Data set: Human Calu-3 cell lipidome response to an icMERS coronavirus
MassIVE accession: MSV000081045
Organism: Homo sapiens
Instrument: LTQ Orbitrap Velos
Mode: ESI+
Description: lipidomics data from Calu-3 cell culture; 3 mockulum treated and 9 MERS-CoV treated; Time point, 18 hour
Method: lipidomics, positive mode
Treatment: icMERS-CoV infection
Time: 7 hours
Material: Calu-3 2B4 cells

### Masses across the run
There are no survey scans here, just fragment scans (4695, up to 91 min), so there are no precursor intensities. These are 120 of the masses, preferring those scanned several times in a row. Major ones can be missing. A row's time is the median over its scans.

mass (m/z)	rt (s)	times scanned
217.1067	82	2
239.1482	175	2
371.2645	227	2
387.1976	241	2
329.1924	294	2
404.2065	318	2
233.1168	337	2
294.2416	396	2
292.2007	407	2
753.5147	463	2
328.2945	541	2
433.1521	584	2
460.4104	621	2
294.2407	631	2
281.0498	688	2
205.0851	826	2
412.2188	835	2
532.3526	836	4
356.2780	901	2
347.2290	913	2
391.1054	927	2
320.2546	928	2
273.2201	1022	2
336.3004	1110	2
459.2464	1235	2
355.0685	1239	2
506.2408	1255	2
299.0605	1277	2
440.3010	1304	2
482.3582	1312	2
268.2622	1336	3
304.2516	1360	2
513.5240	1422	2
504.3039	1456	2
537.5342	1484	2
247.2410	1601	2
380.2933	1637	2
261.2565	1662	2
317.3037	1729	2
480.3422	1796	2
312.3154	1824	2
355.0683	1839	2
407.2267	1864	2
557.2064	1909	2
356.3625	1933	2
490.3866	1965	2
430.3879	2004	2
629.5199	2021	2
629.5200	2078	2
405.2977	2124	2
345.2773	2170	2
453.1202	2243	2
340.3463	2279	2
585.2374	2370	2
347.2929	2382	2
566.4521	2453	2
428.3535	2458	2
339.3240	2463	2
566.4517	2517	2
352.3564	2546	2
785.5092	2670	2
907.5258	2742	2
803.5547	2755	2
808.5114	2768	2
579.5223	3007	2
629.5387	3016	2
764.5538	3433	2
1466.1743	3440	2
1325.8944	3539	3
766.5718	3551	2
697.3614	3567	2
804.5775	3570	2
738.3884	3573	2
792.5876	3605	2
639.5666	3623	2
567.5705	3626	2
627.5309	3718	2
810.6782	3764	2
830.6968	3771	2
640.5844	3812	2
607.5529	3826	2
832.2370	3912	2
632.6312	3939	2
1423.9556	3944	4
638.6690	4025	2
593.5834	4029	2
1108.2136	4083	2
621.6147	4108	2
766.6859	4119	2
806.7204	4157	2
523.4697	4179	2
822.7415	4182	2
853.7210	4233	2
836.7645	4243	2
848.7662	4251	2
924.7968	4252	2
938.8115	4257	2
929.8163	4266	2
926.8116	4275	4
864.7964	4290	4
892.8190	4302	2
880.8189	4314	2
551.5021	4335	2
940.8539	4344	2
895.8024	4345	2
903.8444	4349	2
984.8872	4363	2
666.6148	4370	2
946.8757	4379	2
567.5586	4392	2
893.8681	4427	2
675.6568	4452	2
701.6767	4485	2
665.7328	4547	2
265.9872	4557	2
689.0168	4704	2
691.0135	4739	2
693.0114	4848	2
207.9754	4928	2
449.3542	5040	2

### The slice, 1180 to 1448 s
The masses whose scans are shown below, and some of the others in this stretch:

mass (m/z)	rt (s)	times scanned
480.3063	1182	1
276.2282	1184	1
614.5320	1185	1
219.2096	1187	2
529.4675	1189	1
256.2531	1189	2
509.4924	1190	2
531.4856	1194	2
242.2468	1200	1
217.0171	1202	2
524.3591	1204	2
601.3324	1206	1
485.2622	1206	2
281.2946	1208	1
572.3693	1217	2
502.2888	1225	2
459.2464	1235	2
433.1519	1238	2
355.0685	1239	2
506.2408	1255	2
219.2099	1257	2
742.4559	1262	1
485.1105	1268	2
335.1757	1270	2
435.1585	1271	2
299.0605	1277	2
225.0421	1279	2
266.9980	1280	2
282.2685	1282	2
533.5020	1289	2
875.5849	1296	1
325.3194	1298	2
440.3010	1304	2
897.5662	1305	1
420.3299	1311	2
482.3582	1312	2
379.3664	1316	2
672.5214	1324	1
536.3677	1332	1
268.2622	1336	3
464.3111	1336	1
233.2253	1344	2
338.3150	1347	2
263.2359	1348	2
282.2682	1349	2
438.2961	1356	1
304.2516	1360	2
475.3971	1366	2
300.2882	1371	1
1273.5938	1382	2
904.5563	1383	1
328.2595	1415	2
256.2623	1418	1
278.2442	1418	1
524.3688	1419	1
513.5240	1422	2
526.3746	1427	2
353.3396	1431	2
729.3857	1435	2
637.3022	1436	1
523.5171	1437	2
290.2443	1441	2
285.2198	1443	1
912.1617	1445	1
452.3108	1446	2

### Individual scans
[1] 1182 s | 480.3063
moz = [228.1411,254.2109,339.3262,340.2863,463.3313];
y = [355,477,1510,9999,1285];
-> Ion formula probably C23H47NO7P+. A better scan would help confirm this.

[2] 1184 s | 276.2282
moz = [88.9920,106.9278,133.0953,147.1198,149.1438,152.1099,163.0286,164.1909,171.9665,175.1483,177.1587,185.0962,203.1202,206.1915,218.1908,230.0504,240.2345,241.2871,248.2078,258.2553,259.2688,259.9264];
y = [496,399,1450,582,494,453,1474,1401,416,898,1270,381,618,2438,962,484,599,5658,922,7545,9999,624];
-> The ion is C16H31NNaO+. This ion alone may not settle the call. Much of the strong signal is not assigned to this ion.

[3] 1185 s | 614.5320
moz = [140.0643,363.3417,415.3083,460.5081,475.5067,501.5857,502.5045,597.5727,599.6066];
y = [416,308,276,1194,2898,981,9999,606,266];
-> Ion formula probably C36H72NO6+. A better scan would help confirm this.

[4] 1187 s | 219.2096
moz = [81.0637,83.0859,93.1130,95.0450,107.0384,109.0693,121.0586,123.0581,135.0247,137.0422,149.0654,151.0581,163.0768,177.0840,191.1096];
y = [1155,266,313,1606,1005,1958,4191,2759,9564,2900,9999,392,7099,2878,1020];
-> The ion is C16H27+. A better scan would help confirm this. Much of the strong signal is not assigned to this ion.

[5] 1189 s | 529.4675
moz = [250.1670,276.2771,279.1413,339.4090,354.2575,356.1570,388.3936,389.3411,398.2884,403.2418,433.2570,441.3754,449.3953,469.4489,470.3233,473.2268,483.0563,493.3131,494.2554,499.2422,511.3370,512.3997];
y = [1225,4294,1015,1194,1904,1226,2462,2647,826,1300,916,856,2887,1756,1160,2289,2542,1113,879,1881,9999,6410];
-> Ion formula probably C32H62N2NaO2+. This ion alone may not settle the call.

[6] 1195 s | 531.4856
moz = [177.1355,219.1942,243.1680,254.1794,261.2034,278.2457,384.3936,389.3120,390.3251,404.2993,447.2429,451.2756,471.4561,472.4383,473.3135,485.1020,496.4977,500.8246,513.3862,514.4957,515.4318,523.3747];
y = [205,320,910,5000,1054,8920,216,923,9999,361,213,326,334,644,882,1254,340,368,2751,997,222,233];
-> Ion formula probably C34H63N2O2+. This ion alone may not settle the call.

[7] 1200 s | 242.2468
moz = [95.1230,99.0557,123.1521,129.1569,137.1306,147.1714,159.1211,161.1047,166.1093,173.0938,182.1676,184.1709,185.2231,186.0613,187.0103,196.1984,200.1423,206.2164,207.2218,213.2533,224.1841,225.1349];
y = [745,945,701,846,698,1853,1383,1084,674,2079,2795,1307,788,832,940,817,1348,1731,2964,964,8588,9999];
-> Ion formula probably C15H32NO+. Much of the strong signal is not assigned to this ion.

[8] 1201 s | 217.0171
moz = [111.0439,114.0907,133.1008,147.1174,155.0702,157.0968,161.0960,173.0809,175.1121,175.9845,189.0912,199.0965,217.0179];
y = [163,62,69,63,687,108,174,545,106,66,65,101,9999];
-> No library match. Formula: undetermined. Fragments with one fitting formula: 111.0439 C6H7O2+.

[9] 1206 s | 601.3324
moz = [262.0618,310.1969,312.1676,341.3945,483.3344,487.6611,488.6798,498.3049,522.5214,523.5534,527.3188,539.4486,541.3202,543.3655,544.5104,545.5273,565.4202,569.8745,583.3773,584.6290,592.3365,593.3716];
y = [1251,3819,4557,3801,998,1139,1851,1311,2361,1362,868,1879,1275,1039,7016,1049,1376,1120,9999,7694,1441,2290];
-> Ion formula probably C27H54O12P+. A better scan would help confirm this. Much of the strong signal is not assigned to this ion.

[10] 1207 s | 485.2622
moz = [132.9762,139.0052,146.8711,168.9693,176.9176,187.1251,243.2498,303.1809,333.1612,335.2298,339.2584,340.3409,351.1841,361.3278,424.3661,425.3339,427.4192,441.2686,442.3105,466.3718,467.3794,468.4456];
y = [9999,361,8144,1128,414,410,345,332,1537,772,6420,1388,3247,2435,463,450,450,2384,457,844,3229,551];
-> Ion formula probably C23H43NaO7P+. This ion alone may not settle the call.

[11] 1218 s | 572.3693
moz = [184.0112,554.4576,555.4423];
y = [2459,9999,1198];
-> The ion is C30H55NO7P+. A better scan would help confirm this. Much of the strong signal is not assigned to this ion.

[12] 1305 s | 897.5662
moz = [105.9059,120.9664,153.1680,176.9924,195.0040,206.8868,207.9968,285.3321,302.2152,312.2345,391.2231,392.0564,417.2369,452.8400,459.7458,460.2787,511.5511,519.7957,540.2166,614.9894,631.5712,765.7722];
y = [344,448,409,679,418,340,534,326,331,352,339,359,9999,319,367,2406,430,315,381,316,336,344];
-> Tentatively the lipid LPE O-16:1 (C21H44NO6P, [2M+Na]+). This ion alone may not settle the call. Confidence 0.60.
Peaks: 176.9924: C3H7NaO5P+; 460.2787: C21H44NNaO6P+

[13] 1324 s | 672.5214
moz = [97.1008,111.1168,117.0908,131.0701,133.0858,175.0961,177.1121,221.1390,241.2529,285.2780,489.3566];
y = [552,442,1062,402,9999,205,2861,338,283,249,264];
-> C34H74NO11+; most likely C34H70O11 as [M+NH4]+. No structure assigned. Confidence 0.95.
Possible structures for C34H70O11 [M+NH4]+ (probability): CCCCCCCCCCCCCCOCCOCCOCCOCCOCCOCCOCCOCCOCCOCCO: 0.49; none of these: 0.51
Peaks: 97.1008: C7H13+; 111.1168: C8H15+; 117.0908: C6H13O2+; 131.0701: C6H11O3+; 133.0858: C6H13O3+; 177.1121: C8H17O4+

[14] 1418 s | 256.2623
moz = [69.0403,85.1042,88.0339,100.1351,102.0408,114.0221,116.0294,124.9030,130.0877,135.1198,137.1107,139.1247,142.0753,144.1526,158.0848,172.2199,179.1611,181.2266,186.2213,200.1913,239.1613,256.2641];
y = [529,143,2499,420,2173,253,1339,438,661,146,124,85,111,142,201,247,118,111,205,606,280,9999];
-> Ion formula probably C16H34NO+.

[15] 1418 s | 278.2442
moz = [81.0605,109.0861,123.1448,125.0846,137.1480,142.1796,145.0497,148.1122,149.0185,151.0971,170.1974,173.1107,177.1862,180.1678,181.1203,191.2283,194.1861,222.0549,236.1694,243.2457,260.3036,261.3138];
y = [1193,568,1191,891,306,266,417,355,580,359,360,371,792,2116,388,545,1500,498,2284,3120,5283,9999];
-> Ion formula probably C16H33NNaO+. This ion alone may not settle the call. Much of the strong signal is not assigned to this ion.

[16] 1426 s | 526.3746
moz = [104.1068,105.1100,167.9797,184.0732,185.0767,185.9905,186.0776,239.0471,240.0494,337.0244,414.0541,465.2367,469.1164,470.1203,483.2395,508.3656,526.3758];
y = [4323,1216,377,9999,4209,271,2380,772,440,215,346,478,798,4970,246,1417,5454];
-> Ion formula probably C26H55NO7P+. What was isolated is the M+2 isotope of that ion. Confidence 0.74.

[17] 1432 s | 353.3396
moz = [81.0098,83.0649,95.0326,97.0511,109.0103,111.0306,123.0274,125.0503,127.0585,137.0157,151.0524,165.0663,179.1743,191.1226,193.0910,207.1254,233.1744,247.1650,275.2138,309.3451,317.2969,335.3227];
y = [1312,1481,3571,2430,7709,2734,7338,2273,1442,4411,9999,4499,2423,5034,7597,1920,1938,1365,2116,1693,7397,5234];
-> The ion is C23H45O2+. A better scan would help confirm this. Much of the strong signal is not assigned to this ion.

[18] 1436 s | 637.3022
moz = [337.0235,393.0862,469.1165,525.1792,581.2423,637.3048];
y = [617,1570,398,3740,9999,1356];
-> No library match. Tentative formulas, best first: C27H50NaO15+, score 0.62. If right, neutral C27H50O15, [M+Na]+. If C27H50NaO15+: assigned product ions: 581.2423 C23H42NaO15+, 525.1792 C19H34NaO15+, 393.0862 C11H21O15+. Neutral losses: C4H8 to 581.2423.

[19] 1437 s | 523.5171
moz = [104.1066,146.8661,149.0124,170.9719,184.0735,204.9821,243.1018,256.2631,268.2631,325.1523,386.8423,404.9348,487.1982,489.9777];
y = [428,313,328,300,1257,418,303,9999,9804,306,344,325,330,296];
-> C33H67N2O2+; most likely C33H66N2O2 as [M+H]+. No structure assigned. Confidence 0.83.
Possible structures for C33H66N2O2 [M+H]+ (probability): N-[(hexadecanoylamino)methyl]hexadecanamide, CCCCCCCCCCCCCCCC(=O)NCNC(=O)CCCCCCCCCCCCCCC: 0.48; none of these: 0.52
Peaks: 104.1066: C5H14NO+; 256.2631: C16H34NO+; 268.2631: C17H34NO+

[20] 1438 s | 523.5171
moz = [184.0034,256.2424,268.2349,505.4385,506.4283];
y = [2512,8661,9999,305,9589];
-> Ion formula probably C33H67N2O2+. A better scan would help confirm this. Much of the strong signal is not assigned to this ion.

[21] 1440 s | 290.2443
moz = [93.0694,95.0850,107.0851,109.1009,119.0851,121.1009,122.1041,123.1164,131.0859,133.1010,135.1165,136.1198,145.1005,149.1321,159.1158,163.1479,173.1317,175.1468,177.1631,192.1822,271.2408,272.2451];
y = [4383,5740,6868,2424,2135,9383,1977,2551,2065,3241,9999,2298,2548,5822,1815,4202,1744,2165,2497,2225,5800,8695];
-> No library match. Formula: undetermined. Fragments with one fitting formula: 123.1164 C9H15+, 109.1009 C8H13+, 95.0850 C7H11+.

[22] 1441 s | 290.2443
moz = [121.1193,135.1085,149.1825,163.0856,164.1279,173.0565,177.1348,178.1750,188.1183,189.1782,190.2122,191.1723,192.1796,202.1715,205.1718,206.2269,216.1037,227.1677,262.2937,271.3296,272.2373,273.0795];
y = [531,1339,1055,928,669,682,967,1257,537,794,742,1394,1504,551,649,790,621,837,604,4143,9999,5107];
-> Ion formula probably C17H33NNaO+. This ion alone may not settle the call. Much of the strong signal is not assigned to this ion.

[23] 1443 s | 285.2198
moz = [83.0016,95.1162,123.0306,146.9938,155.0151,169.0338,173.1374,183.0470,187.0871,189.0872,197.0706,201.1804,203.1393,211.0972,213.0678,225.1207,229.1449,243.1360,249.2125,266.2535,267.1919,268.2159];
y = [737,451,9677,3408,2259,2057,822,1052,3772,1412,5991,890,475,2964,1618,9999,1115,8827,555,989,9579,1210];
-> Ion formula probably C20H29O+. A better scan would help confirm this. Much of the strong signal is not assigned to this ion.

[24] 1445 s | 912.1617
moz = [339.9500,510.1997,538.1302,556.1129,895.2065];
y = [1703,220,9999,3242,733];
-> [M+H]+ of C27H44N7O20P3S; best candidate, uncertain: 3-Hydroxy-3-methylglutaryl-CoA, CC(O)(CC(=O)O)CC(=O)SCCNC(=O)CCNC(=O)C(O)C(C)(C)COP(=O)(O)OP(=O)(O)OCC1OC(n2cnc3c(N)ncnc32)C(O)C1OP(=O)(O)O. Confidence 0.54.
Possible structures for C27H44N7O20P3S [M+H]+ (probability): 3-Hydroxy-3-methylglutaryl-CoA, CC(O)(CC(=O)O)CC(=O)SCCNC(=O)CCNC(=O)C(O)C(C)(C)COP(=O)(O)OP(=O)(O)OCC1OC(n2cnc3c(N)ncnc32)C(O)C1OP(=O)(O)O: 0.54; none of these: 0.46

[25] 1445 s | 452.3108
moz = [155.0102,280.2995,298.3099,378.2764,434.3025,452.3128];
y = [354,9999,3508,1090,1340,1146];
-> Tentatively the lipid LPE O-17:1 (C22H46NO6P, [M+H]+). A better scan would help confirm this. Confidence 0.58.
Peaks: 280.2995: C19H38N+; 298.3099: C19H40NO+; 378.2764: C19H41NO4P+ loss of C3H6O2; 434.3025: C22H45NO5P+ loss of H2O; 452.3128: C22H47NO6P+ (precursor)

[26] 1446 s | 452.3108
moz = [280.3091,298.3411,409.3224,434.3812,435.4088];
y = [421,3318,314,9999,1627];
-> The ion is C22H47NO6P+. A better scan would help confirm this. Much of the strong signal is not assigned to this ion.

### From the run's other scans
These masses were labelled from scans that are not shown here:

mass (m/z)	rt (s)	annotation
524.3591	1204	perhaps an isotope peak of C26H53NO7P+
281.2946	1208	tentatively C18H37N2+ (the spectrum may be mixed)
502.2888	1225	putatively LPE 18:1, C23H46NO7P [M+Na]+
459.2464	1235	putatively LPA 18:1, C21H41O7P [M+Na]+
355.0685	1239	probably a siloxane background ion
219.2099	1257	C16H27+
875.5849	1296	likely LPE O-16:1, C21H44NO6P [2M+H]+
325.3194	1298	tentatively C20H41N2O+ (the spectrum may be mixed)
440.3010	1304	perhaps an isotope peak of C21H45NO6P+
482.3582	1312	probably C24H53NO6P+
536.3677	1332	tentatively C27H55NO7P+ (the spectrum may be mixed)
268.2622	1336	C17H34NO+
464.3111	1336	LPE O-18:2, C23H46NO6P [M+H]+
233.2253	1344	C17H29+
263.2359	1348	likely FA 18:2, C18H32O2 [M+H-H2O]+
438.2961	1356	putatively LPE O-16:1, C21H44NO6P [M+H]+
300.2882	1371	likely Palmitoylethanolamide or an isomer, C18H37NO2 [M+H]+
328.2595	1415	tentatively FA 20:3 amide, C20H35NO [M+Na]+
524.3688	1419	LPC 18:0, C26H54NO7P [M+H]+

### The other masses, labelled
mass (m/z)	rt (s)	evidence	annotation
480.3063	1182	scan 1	tentatively C23H47NO7P+
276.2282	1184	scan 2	probably C16H31NNaO+ (the spectrum may be mixed)
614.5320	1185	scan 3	tentatively C36H72NO6+
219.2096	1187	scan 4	probably C16H27+ (the spectrum may be mixed)
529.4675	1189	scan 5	tentatively C32H62N2NaO2+
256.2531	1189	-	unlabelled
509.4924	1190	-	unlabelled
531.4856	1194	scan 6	tentatively C34H63N2O2+
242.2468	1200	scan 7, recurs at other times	tentatively C15H32NO+ (the spectrum may be mixed) (perhaps background, or a peak's tail)
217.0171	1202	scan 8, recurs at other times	unlabelled (perhaps background, or a peak's tail)
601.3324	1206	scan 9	tentatively C27H54O12P+ (the spectrum may be mixed)
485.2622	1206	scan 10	tentatively C23H43NaO7P+
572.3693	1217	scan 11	probably C30H55NO7P+ (the spectrum may be mixed)
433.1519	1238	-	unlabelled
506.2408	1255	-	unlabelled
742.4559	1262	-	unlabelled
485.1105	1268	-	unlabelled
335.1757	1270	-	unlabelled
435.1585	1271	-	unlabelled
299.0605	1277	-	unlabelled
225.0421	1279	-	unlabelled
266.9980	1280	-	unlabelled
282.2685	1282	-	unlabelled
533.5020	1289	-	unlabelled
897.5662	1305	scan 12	tentatively LPE O-16:1, C21H44NO6P [2M+Na]+
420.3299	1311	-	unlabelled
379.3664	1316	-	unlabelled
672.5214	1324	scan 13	probably C34H70O11 [M+NH4]+
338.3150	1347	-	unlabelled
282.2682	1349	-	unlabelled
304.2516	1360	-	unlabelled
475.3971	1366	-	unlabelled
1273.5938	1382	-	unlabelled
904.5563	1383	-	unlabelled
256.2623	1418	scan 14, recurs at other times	tentatively C16H34NO+ (perhaps background, or a peak's tail)
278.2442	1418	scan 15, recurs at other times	tentatively C16H33NNaO+ (the spectrum may be mixed) (perhaps background, or a peak's tail)
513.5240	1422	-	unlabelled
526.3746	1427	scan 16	perhaps an isotope peak of C26H55NO7P+
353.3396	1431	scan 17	probably C23H45O2+ (the spectrum may be mixed)
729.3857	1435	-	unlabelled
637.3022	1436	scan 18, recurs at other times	unlabelled (perhaps background, or a peak's tail)
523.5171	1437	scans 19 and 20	probably C33H66N2O2 [M+H]+
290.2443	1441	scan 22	tentatively C17H33NNaO+ (the spectrum may be mixed)
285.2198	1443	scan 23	tentatively C20H29O+ (the spectrum may be mixed)
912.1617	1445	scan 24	tentatively 3-Hydroxy-3-methylglutaryl-CoA, C27H44N7O20P3S [M+H]+
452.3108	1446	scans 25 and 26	tentatively LPE O-17:1, C22H46NO6P [M+H]+